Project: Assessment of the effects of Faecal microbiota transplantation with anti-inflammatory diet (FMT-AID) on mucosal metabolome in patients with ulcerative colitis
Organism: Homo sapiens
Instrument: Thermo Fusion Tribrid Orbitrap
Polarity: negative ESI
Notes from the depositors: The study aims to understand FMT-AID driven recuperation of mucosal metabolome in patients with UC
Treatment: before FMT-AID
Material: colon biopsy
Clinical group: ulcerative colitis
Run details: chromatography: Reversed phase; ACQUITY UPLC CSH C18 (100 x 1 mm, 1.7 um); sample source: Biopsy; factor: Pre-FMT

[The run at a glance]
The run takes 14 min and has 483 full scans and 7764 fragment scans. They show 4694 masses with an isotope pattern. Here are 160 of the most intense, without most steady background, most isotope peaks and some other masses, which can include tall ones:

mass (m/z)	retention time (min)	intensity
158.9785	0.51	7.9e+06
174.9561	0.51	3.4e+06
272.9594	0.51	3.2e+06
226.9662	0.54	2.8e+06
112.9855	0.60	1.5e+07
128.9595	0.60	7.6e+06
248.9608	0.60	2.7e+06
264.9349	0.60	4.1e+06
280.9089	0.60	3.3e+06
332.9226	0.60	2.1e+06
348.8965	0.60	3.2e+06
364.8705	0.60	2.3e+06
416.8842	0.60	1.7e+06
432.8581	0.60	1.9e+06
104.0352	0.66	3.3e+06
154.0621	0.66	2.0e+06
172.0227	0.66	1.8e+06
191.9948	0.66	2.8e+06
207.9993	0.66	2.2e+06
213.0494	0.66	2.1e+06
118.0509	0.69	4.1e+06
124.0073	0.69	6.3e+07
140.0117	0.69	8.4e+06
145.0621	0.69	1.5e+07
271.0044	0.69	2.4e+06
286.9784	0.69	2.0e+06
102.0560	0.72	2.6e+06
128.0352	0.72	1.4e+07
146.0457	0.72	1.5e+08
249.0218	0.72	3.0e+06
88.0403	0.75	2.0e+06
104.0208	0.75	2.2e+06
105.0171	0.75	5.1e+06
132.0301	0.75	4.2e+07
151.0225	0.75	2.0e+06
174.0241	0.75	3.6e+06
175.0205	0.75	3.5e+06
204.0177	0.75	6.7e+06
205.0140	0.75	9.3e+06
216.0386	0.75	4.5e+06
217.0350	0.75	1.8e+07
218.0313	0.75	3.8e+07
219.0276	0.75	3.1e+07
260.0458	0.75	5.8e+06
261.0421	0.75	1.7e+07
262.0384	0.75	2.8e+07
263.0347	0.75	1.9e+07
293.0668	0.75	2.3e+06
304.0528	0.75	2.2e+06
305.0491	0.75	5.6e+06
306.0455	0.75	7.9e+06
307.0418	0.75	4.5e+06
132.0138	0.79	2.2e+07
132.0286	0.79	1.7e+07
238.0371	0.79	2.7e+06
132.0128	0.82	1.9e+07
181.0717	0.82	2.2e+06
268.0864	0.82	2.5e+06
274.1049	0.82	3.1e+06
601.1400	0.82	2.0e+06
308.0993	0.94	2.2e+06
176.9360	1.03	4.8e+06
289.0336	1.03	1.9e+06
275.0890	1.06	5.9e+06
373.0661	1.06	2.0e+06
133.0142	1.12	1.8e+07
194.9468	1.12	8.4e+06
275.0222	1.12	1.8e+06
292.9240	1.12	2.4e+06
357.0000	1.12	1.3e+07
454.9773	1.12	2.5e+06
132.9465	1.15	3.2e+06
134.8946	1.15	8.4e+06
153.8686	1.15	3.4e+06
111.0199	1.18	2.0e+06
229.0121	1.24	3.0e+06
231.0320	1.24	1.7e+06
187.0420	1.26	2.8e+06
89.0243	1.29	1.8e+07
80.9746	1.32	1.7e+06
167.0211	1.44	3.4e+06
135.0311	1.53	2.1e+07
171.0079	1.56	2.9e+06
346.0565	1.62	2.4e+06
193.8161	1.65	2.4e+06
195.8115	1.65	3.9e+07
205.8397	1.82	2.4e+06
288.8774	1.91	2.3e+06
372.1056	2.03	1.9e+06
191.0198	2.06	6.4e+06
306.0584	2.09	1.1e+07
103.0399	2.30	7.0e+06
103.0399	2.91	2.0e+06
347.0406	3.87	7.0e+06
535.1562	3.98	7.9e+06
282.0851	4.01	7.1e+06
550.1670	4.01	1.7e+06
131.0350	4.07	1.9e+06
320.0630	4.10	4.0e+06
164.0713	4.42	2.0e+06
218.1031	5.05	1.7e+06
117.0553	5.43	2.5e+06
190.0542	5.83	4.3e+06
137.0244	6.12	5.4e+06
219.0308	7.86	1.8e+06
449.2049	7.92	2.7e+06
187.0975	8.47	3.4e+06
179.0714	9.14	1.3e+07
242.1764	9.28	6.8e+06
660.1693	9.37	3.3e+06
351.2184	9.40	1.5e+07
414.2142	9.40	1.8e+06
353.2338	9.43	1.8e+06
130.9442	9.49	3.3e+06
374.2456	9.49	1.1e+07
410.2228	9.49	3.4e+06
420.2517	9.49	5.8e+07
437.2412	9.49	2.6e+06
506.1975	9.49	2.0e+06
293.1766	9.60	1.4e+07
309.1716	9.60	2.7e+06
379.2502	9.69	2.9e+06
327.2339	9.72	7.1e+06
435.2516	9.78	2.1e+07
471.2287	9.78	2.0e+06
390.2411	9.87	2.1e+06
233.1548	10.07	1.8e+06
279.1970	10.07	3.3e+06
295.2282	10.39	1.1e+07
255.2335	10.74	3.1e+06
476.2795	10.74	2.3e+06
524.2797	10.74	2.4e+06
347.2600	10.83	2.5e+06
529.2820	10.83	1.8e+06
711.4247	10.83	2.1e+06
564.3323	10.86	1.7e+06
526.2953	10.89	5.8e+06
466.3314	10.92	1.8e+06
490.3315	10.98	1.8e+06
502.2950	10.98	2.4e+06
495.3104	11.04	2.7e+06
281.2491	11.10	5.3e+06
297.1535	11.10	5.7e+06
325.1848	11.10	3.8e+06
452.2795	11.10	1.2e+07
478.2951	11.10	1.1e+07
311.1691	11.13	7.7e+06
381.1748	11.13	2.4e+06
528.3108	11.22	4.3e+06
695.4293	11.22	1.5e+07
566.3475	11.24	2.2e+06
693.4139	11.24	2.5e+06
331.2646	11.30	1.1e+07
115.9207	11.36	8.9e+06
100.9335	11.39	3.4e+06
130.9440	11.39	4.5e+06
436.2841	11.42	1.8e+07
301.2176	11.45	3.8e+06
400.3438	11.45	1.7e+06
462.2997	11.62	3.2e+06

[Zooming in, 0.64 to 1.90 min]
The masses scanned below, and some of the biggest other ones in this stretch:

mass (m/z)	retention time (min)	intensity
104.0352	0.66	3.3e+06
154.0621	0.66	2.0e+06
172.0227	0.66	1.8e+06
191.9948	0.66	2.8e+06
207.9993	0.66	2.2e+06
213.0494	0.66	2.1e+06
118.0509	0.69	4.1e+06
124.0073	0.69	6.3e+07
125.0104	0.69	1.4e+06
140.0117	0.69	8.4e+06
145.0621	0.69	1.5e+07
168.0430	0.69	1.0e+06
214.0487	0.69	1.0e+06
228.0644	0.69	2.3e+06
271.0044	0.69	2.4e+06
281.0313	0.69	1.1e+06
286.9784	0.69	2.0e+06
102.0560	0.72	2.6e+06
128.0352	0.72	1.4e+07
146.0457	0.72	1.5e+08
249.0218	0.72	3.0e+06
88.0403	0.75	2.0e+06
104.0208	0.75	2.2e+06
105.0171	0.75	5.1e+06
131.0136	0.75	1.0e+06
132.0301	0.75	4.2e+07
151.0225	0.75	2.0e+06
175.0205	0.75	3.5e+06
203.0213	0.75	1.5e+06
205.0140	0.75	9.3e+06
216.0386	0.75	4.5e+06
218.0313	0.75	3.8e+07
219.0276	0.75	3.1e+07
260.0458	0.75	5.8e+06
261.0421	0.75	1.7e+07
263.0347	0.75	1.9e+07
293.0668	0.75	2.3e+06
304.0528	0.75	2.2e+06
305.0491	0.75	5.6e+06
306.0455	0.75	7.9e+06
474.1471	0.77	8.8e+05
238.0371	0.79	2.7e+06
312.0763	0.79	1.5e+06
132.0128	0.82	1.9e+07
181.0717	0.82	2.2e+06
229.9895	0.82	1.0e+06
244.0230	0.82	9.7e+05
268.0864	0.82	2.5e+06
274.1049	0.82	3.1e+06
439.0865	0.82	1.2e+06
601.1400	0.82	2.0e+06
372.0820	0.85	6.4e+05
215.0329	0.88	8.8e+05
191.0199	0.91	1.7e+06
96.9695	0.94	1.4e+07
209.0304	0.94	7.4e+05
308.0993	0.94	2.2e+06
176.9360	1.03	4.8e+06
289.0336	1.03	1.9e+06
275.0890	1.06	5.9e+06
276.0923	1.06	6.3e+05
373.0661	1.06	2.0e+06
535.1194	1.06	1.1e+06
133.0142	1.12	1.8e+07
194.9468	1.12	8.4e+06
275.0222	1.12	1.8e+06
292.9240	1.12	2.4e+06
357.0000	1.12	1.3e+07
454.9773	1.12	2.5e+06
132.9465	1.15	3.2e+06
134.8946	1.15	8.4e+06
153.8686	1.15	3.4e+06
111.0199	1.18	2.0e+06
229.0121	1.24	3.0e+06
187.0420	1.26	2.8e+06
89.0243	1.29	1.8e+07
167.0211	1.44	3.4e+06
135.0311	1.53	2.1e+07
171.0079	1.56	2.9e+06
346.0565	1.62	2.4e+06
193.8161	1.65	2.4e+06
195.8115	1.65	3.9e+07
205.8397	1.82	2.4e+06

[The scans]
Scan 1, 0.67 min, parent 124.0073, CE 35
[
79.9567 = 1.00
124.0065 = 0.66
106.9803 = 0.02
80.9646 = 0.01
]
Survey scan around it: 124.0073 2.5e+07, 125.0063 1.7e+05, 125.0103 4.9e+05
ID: Best structure, with high confidence: Taurine, NCCS(=O)(=O)O (C2H7NO3S, [M-H]-). Class: Organic sulfonic acids and derivatives.
Ranked candidates for C2H7NO3S [M-H]-:
Taurine, NCCS(=O)(=O)O (0.97)
not listed (0.03)

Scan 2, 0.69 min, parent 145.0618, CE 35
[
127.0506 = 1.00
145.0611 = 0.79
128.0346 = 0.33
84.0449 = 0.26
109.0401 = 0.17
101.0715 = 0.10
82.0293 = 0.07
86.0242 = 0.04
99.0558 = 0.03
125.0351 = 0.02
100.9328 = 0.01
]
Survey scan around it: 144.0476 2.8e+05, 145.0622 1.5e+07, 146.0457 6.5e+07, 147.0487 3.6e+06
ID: Level 2: Glutamine | C5H10N2O3 | [M-H]- | C(N)(CCC(N)=O)C(=O)O Ambiguous: Ala-gly (CC(N)C(=O)NCC(=O)O) fits too. (Organic acids and derivatives / Carboxylic acids and derivatives).
Peaks:
82.0293 = C4H4NO- (loss of CH5NO2)
84.0449 = C4H6NO- (loss of CH3NO2)
99.0558 = C4H7N2O- (loss of CH2O2)
101.0715 = C4H9N2O- (loss of CO2)
109.0401 = C5H5N2O- (loss of 2 H2O)
127.0506 = C5H7N2O2- (loss of H2O)
128.0346 = C5H6NO3- (loss of NH3)
145.0611 = C5H9N2O3- precursor

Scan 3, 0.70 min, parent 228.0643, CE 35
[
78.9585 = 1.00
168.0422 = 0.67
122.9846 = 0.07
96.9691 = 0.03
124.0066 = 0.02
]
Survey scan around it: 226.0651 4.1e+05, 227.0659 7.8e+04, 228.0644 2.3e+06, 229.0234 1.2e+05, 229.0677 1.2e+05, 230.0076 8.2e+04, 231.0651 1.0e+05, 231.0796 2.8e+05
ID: Composition C6H15NO6P-; not identified further.
Peaks:
78.9585 = O3P-
122.9846 = C2H4O4P-
168.0422 = C4H11NO4P- (loss of C2H4O2)

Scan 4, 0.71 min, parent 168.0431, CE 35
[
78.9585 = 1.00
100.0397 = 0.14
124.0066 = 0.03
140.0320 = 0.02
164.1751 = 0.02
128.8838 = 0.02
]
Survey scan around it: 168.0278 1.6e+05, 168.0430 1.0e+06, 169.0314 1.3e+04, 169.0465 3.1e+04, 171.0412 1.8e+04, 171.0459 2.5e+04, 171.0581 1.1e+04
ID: C4H11NO4P-; most likely C4H12NO4P as [M-H]-. No structure assigned. Class: Organic phosphoric acids and derivatives.
Peaks:
78.9585 = O3P- (loss of C4H11NO)
Ranked candidates for C4H12NO4P [M-H]-:
Demanyl phosphate, CN(C)CCOP(=O)(O)O (0.45)
2-(ethylamino)ethyl dihydrogen phosphate, CCNCCOP(=O)(O)O (0.06)
(2-amino-2-methylpropyl) dihydrogen phosphate, CC(C)(N)COP(=O)(O)O (0.04)
not listed (0.45)

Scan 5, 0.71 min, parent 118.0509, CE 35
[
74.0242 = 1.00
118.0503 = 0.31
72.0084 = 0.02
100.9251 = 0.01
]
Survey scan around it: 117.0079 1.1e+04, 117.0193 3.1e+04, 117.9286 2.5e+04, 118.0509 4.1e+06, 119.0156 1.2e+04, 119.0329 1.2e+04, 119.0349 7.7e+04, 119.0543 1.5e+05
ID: Best structure, with high confidence: threonine, CC(O)C(N)C(=O)O (C4H9NO3, [M-H]-).
Peaks:
74.0242 = C2H4NO2- glycinate
118.0503 = C4H8NO3- precursor
Ranked candidates for C4H9NO3 [M-H]-:
threonine, CC(O)C(N)C(=O)O (0.91)
not listed (0.09)

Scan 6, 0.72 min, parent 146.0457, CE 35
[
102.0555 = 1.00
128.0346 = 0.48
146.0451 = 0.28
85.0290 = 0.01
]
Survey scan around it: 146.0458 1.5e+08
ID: Best structure, with high confidence: glutamic acid, NC(CCC(=O)O)C(=O)O (C5H9NO4, [M-H]-).
Peaks:
102.0555 = C4H8NO2- (loss of CO2)
128.0346 = C5H6NO3- (loss of H2O)
146.0451 = C5H8NO4- precursor
Ranked candidates for C5H9NO4 [M-H]-:
glutamic acid, NC(CCC(=O)O)C(=O)O (0.96)
not listed (0.04)

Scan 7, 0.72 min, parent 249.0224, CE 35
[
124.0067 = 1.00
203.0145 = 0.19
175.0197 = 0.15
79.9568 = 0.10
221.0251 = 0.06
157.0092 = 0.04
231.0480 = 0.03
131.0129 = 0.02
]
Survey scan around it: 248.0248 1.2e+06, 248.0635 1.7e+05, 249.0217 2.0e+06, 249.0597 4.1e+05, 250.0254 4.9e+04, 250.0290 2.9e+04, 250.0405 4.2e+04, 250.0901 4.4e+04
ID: Elutes with scan 1, and together they fit one molecule, C2H7NO3S, as [M-H]- there and [2M-H]- here. That would make the ion C4H13N2O6S2-.
Peaks:
124.0067 = C2H6NO3S-
203.0145 = C3H11N2O4S2- (loss of CH2O2)

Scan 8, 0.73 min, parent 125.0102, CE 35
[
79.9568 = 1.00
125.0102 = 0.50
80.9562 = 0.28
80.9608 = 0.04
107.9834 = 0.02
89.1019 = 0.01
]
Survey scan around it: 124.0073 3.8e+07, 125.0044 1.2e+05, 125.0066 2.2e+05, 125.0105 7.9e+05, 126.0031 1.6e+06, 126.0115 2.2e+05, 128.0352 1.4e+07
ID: [M-H]- of C2H7NO3S, probably Taurine, NCCS(=O)(=O)O. What was isolated is the M+1 isotope of that ion.

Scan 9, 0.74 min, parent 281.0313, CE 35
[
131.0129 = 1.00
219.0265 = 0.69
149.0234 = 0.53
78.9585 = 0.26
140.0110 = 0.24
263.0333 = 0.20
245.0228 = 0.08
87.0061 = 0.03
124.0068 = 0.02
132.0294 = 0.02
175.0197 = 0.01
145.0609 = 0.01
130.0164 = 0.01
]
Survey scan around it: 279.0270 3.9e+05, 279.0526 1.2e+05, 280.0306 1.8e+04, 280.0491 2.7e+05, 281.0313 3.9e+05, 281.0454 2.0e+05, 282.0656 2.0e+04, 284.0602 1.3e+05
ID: Composition C4H15N2O8P2-; not identified further. This ion alone may not settle the call.
Peaks:
78.9585 = O3P-
140.0110 = C2H7NO4P-

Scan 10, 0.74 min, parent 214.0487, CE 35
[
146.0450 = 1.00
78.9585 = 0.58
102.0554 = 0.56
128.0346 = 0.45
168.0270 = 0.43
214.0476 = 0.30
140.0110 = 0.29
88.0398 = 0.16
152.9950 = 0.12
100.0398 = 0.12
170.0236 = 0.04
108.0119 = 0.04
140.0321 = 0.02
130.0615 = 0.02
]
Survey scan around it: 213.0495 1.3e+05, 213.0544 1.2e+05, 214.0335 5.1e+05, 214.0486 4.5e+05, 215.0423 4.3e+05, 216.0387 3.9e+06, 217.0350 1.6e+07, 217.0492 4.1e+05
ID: Comes out with scan 4, and together they fit one molecule, C4H12NO4P, as [M-H]- there and [M+HCOO]- here. That would make the ion C5H13NO6P-.
Peaks:
78.9585 = O3P-
88.0398 = C3H6NO2-
100.0398 = C4H6NO2-
102.0554 = C4H8NO2-
128.0346 = C5H6NO3-
140.0110 = C2H7NO4P- (loss of C3H6O2)
152.9950 = C3H6O5P- (loss of C2H7NO)
214.0476 = C5H13NO6P- precursor

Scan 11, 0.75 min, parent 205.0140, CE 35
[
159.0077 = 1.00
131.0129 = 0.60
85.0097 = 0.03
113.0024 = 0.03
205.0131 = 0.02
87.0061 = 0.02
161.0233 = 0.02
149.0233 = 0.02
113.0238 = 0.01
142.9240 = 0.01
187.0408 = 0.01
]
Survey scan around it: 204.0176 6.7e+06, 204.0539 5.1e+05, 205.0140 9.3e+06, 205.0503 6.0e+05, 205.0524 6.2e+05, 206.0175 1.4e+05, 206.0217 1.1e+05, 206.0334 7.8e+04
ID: Likely inorganic or metal-containing ion. A better scan would help confirm this.

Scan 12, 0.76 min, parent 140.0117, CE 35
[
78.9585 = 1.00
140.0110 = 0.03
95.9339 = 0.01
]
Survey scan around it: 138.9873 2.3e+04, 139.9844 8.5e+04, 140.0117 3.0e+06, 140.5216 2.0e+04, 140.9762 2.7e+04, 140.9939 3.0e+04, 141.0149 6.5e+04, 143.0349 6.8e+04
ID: [M-H]- of C2H8NO4P, probably Ethanolamine phosphate, NCCOP(=O)(O)O. Class: Organic phosphoric acids and derivatives.
Peaks:
78.9585 = O3P- metaphosphate
140.0110 = C2H7NO4P- precursor
Ranked candidates for C2H8NO4P [M-H]-:
Ethanolamine phosphate, NCCOP(=O)(O)O (0.89)
not listed (0.11)

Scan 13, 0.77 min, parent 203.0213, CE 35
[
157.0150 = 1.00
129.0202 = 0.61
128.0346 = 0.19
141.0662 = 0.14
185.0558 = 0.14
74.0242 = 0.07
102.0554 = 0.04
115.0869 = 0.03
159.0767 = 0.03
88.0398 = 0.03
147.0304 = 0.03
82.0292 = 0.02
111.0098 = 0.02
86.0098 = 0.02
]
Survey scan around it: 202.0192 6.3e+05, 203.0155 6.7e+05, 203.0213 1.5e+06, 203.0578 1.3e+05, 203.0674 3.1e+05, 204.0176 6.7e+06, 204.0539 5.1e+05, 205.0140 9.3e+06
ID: Losses from the precursor: CH2O2 to 157.0150, C2H2O3 to 129.0202. No confident formula. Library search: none.

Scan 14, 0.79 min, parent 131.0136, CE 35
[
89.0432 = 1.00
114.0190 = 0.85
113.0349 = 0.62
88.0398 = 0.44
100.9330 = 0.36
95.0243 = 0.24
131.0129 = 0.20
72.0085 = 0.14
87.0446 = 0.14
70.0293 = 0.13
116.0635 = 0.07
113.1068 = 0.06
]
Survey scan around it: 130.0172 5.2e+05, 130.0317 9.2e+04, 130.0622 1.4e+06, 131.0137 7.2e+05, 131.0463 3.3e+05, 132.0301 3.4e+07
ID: No confident formula. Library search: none.

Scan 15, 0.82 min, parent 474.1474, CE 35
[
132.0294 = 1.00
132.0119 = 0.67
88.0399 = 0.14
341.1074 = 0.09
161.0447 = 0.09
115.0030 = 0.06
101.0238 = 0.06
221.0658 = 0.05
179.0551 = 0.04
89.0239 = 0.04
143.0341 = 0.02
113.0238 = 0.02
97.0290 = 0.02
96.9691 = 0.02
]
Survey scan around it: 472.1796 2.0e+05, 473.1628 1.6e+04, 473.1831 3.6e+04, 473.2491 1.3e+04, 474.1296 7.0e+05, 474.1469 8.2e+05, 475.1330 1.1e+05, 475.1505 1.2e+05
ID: No confident formula. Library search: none.

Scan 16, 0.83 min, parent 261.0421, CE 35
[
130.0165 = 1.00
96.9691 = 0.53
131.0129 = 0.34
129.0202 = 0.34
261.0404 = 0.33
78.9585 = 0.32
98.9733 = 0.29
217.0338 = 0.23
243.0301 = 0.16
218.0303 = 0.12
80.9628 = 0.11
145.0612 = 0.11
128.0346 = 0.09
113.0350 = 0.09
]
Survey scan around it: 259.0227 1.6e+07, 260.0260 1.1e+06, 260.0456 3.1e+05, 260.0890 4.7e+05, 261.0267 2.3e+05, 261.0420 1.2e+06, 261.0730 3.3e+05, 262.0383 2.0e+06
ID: Possibly a dimer of the ion at 130.0165. Losses from the precursor: H2O to 243.0301. No confident formula. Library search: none.

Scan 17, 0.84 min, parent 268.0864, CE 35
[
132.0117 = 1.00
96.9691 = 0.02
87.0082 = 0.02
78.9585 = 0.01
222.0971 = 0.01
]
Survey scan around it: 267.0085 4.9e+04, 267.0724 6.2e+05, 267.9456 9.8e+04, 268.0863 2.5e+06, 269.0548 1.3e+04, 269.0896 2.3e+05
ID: Tentative composition C9H18NO6S-.
Peaks:
132.0117 = C4H6NO2S-

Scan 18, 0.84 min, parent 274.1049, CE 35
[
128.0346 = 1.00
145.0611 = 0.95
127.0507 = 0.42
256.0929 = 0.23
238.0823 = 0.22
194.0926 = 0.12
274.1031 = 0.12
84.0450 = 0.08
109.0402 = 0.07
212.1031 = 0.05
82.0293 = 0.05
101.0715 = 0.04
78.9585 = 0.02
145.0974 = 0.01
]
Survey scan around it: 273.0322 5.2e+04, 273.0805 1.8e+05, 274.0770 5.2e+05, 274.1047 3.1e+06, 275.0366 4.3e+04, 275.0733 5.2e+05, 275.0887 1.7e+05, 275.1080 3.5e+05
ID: Composition C10H16N3O6-; not identified further.
Peaks:
82.0293 = C4H4NO-
84.0450 = C4H6NO-
109.0402 = C5H5N2O-
127.0507 = C5H7N2O2-
128.0346 = C5H6NO3-
145.0611 = C5H9N2O3-
194.0926 = C9H12N3O2- (loss of CH4O4)
212.1031 = C9H14N3O3- (loss of CH2O3)
238.0823 = C10H12N3O4- (loss of 2 H2O)
256.0929 = C10H14N3O5- (loss of H2O)
274.1031 = C10H16N3O6- precursor

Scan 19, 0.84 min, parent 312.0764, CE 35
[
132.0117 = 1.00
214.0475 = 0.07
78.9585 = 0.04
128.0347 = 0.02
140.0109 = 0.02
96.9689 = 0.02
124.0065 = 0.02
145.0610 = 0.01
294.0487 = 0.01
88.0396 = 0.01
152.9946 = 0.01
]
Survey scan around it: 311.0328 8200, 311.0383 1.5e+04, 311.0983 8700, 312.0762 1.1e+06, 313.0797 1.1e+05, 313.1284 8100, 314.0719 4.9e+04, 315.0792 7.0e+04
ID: Losses from the precursor: C6H12O6 to 132.0117. Formula candidates: C10H18NO8S- 0.59. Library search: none.

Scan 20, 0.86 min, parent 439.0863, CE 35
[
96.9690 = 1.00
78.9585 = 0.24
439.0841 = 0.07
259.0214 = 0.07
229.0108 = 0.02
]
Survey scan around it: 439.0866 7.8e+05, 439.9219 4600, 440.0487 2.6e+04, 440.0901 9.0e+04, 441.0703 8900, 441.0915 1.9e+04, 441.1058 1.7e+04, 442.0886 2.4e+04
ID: C12H24O15P-; most likely C12H25O15P as [M-H]-. No structure assigned.
Peaks:
78.9585 = O3P-
96.9690 = H2O4P-
259.0214 = C6H12O9P-
439.0841 = C12H24O15P- precursor

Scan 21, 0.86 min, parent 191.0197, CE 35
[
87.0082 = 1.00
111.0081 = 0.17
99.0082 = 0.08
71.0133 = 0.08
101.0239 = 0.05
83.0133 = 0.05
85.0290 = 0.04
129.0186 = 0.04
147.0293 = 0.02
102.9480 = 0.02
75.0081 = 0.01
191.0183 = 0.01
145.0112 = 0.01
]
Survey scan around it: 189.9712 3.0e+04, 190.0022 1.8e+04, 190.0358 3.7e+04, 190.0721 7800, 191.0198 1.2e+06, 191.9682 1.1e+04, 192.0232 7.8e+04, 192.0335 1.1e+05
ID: C6H7O7-; most likely C6H8O7 as [M-H]-. No structure assigned.
Peaks:
71.0133 = C3H3O2-
83.0133 = C4H3O2-
85.0290 = C4H5O2-
87.0082 = C3H3O3-
99.0082 = C4H3O3- (loss of C2H4O4)
101.0239 = C4H5O3- (loss of C2H2O4)
111.0081 = C5H3O3- (loss of CH4O4)
191.0183 = C6H7O7- precursor
Ranked candidates for C6H8O7 [M-H]-:
O=C(O)C(=O)C(=O)C(O)C(O)CO (0.38)
not listed (0.62)

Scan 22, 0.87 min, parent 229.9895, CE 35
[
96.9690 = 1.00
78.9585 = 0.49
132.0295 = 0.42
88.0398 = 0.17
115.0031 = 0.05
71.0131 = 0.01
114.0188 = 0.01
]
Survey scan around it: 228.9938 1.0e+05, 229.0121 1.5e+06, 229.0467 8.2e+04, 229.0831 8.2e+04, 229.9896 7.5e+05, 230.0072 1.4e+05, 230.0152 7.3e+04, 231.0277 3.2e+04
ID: Level 4: C4H10NO6PS | [M-H]-.
Peaks:
78.9585 = O3P-
88.0398 = C3H6NO2-
96.9690 = H2O4P-

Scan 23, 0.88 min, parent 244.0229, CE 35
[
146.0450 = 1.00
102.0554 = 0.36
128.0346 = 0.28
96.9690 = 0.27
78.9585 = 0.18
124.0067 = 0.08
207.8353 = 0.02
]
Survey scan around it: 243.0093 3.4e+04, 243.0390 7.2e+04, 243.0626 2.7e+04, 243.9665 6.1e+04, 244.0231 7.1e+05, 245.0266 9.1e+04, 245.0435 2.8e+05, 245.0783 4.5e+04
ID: Tentative composition C5H11NO8P-. Class: Carboxylic acids and derivatives.
Peaks:
78.9585 = O3P-
96.9690 = H2O4P-
102.0554 = C4H8NO2-
128.0346 = C5H6NO3-
146.0450 = C5H8NO4- (loss of H3PO4)

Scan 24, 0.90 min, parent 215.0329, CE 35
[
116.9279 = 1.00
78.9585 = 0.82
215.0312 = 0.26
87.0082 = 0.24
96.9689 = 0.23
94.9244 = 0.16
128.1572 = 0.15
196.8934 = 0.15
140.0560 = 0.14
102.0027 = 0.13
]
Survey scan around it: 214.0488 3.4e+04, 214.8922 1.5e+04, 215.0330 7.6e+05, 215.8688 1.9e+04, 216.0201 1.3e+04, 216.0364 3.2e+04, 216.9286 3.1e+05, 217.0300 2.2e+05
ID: Composition C5H12O7P-; not identified further. Some main peaks are unassigned, so the spectrum may be mixed.

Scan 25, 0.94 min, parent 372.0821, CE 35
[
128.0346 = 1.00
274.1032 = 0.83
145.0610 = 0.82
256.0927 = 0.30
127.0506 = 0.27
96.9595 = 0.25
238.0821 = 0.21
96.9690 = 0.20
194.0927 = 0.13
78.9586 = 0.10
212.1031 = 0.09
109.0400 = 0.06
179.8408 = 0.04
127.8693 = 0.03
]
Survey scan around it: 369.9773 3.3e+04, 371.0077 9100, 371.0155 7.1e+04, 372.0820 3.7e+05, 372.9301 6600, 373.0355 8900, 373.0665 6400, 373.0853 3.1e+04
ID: Losses from the precursor: H3PO4 to 274.1032. No confident formula. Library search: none.

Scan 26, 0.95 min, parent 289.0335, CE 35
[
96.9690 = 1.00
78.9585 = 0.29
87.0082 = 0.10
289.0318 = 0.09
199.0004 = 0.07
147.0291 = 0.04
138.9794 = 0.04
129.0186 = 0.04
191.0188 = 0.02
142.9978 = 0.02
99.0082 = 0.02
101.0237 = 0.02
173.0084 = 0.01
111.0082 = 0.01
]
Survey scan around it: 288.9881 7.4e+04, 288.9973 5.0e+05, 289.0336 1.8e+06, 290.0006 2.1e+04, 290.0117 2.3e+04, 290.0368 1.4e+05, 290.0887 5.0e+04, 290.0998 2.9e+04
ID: Composition C7H14O10P-; not identified further. Class: Organooxygen compounds.
Peaks:
78.9585 = O3P-
87.0082 = C3H3O3-
96.9690 = H2O4P-
138.9794 = C2H4O5P-
147.0291 = C5H7O5-
199.0004 = C4H8O7P- (loss of C3H6O3)
289.0318 = C7H14O10P- precursor

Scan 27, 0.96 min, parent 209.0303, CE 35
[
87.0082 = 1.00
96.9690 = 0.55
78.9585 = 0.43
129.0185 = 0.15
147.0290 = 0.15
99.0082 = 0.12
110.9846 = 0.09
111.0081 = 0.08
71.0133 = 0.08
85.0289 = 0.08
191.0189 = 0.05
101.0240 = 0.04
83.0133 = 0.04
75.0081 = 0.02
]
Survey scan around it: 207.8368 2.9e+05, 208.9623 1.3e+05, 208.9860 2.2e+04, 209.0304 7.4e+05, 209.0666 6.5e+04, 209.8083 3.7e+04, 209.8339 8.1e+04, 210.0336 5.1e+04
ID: C6H9O8-; most likely C6H10O8 as [M-H]-. No structure assigned.
Peaks:
71.0133 = C3H3O2-
85.0289 = C4H5O2-
87.0082 = C3H3O3-
99.0082 = C4H3O3-
101.0240 = C4H5O3-
111.0081 = C5H3O3-
129.0185 = C5H5O4- (loss of CH4O4)
147.0290 = C5H7O5- (loss of CH2O3)
191.0189 = C6H7O7- (loss of H2O)
Ranked candidates for C6H10O8 [M-H]-:
2-hydroxy-2-(1,2,3-trihydroxypropyl)propanedioic acid, O=C(O)C(O)(C(=O)O)C(O)C(O)CO (0.08)
O=C(O)C(=O)C(O)C(O)C(O)C(O)O (in silico) (0.05)
not listed (0.87)

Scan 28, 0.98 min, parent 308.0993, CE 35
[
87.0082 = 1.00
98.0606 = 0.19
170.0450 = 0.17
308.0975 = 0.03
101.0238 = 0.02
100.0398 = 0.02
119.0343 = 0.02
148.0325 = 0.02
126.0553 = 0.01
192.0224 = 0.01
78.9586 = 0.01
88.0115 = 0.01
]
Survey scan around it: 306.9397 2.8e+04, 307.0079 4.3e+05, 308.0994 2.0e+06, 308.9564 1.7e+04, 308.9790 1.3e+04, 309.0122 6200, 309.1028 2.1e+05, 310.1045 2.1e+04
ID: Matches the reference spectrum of N-acetylneuraminate. Formula C11H19NO9, ion [M-H]-, structure CC(=O)NC1C(O)CC(O)(C(=O)O)OC1C(O)C(O)CO. Ambiguous: Aceneuramic acid (CC(=O)NC(C(O)CC(=O)C(=O)O)C(O)C(O)C(O)CO) fits too.
Peaks:
87.0082 = C3H3O3-
98.0606 = C5H8NO-
100.0398 = C4H6NO2-
101.0238 = C4H5O3-
119.0343 = C4H7O4-
126.0553 = C6H8NO2-
170.0450 = C7H8NO4-
308.0975 = C11H18NO9- precursor

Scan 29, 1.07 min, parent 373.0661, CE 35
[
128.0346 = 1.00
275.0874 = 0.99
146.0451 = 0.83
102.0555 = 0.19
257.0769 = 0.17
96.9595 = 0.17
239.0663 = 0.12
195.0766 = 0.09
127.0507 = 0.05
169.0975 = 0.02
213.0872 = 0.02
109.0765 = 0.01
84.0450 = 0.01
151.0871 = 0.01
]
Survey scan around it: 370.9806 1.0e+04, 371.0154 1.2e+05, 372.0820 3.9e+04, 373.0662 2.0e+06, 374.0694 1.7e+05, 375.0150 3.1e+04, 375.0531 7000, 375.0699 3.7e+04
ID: Losses from the precursor: H3PO4 to 275.0874. No confident formula. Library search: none.

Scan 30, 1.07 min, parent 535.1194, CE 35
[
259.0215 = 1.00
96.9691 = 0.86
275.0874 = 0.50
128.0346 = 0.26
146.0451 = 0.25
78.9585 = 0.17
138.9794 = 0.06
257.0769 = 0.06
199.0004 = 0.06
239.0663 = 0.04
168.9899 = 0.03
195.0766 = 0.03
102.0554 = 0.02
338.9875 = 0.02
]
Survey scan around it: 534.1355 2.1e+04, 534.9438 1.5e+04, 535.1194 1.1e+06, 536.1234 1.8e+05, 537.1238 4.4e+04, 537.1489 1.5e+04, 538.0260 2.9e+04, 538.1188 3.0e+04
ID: Formula candidates: C16H28N2O16P- 0.74. Top candidate: [M-H]- of C16H29N2O16P. Assuming C16H28N2O16P-: fragment formulas: 259.0215 C6H12O9P-, 257.0769 C10H13N2O6-, 239.0663 C10H11N2O5-, 199.0004 C4H8O7P-, 146.0451 C5H8NO4-, 138.9794 C2H4O5P-, 128.0346 C5H6NO3-, 96.9691 H2O4P-, 78.9585 O3P-. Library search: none.

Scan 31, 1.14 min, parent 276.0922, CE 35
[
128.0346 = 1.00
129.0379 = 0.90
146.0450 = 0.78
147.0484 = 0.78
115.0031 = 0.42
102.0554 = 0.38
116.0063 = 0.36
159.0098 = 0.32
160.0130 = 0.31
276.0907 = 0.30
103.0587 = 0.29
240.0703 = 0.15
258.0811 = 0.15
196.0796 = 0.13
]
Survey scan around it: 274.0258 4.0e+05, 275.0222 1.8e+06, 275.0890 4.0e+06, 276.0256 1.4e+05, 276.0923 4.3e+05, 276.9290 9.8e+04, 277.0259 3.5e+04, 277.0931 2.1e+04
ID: Composition C10H15N2O7-; not identified further. What was isolated is the M+1 isotope of that ion.

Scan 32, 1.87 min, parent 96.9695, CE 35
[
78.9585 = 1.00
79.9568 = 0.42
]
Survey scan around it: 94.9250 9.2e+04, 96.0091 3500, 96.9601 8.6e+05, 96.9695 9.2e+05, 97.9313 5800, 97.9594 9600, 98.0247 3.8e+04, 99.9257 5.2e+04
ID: Composition H2O4P-; not identified further. May be an in-source fragment.
Peaks:
78.9585 = O3P- (loss of H2O)

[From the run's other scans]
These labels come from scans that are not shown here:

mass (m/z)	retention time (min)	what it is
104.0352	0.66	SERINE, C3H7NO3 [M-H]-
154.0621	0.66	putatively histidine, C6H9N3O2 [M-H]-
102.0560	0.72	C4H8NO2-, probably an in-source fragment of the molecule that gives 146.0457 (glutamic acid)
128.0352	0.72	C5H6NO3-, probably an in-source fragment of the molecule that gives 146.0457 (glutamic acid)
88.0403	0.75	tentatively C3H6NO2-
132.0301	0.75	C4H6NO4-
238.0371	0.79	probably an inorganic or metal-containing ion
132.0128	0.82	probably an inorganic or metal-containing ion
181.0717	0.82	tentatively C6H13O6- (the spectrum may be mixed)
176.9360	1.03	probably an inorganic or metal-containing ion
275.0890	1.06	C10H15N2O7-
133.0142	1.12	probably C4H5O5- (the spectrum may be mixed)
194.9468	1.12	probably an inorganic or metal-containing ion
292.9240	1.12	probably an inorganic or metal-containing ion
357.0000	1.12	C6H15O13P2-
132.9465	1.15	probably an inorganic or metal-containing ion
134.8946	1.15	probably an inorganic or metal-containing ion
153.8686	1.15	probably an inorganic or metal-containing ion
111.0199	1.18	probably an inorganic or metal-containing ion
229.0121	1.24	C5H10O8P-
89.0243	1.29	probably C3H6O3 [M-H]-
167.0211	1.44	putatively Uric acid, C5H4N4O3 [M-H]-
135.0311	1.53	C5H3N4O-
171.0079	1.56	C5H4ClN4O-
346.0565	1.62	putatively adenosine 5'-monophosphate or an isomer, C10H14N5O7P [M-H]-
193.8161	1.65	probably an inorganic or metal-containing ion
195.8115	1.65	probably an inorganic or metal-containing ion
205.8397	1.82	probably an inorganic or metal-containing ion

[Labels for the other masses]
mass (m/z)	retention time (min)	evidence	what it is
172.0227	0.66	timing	probably [M-H+HCOONa]- of the molecule that gives 104.0352 (SERINE)
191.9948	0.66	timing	probably [M-H+HCOONa]- of the molecule that gives 124.0073 (Taurine)
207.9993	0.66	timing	probably [M-H+HCOONa]- of the molecule that gives 140.0117 (likely Ethanolamine phosphate)
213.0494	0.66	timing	probably [M-H+HCOONa]- of the molecule that gives 145.0621 (putatively Glutamine or an isomer)
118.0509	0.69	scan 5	threonine, C4H9NO3 [M-H]-
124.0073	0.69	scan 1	Taurine, C2H7NO3S [M-H]-
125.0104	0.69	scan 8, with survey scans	probably an isotope peak of 124.0073
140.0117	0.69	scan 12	likely Ethanolamine phosphate, C2H8NO4P [M-H]-
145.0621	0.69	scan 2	putatively Glutamine or an isomer, C5H10N2O3 [M-H]-
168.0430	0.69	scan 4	probably C4H12NO4P [M-H]-
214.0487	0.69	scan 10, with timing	probably [M+HCOO]- of the molecule that gives 168.0430 (C4H12NO4P)
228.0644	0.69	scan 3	C6H15NO6P-
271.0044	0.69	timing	probably [2M+Na-2H]- of the molecule that gives 124.0073 (Taurine)
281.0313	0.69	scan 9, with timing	probably [2M-H]- of the molecule that gives 140.0117 (likely Ethanolamine phosphate)
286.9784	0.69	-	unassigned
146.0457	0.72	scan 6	glutamic acid, C5H9NO4 [M-H]-
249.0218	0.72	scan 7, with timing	probably [2M-H]- of the molecule that gives 124.0073 (Taurine)
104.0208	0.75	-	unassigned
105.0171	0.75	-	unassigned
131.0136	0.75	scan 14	unassigned
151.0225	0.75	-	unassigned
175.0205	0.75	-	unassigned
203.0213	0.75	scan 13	unassigned
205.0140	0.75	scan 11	probably an inorganic or metal-containing ion
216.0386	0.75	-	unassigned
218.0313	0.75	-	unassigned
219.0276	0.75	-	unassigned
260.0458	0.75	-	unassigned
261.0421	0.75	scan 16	unassigned
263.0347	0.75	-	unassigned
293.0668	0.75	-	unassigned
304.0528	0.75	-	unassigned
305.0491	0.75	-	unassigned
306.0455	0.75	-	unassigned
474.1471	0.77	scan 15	unassigned
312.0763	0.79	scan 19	unassigned
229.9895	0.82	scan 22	probably C4H10NO6PS [M-H]-
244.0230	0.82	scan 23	tentatively C5H11NO8P-
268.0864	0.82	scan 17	tentatively C9H18NO6S-
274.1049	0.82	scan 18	C10H16N3O6-
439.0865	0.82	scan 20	probably C12H25O15P [M-H]-
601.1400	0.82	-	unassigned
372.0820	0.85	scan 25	unassigned
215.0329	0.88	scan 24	probably C5H12O7P- (the spectrum may be mixed)
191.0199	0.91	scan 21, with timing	probably [M-H-H2O]- of the molecule that gives 209.0304 (C6H10O8)
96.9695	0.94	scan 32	probably H2O4P-
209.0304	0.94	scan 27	probably C6H10O8 [M-H]-
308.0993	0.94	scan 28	putatively N-acetylneuraminate or an isomer, C11H19NO9 [M-H]-
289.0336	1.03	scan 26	C7H14O10P-
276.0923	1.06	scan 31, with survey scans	probably an isotope peak of 275.0890
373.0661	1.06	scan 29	unassigned
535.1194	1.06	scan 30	unassigned
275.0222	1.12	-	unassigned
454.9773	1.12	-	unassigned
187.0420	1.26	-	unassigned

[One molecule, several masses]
- At 0.66 min, 2 masses probably come from one molecule, SERINE (C3H7NO3): 104.0352 [M-H]- and 172.0227 [M-H+HCOONa]-.
- At 0.69 min, 4 masses probably come from one molecule, Taurine (C2H7NO3S): 124.0073 [M-H]-, 191.9948 [M-H+HCOONa]-, 249.0218 [2M-H]- and 271.0044 [2M+Na-2H]-.
- At 0.69 min, 2 masses probably come from one molecule, putatively Glutamine or an isomer (C5H10N2O3): 145.0621 [M-H]- and 213.0494 [M-H+HCOONa]-.
- At 0.69 min, 3 masses probably come from one molecule, likely Ethanolamine phosphate (C2H8NO4P): 140.0117 [M-H]-, 207.9993 [M-H+HCOONa]- and 281.0313 [2M-H]-.
- At 0.69 min, 2 masses probably come from one molecule, C4H12NO4P: 168.0430 [M-H]- and 214.0487 [M+HCOO]-.
- At 0.72 min, 3 masses probably come from one molecule, glutamic acid (C5H9NO4): 146.0457 [M-H]-, 102.0560 fragment and 128.0352 fragment.
- At 0.94 min, 2 masses probably come from one molecule, C6H10O8: 209.0304 [M-H]- and 191.0199 [M-H-H2O]-.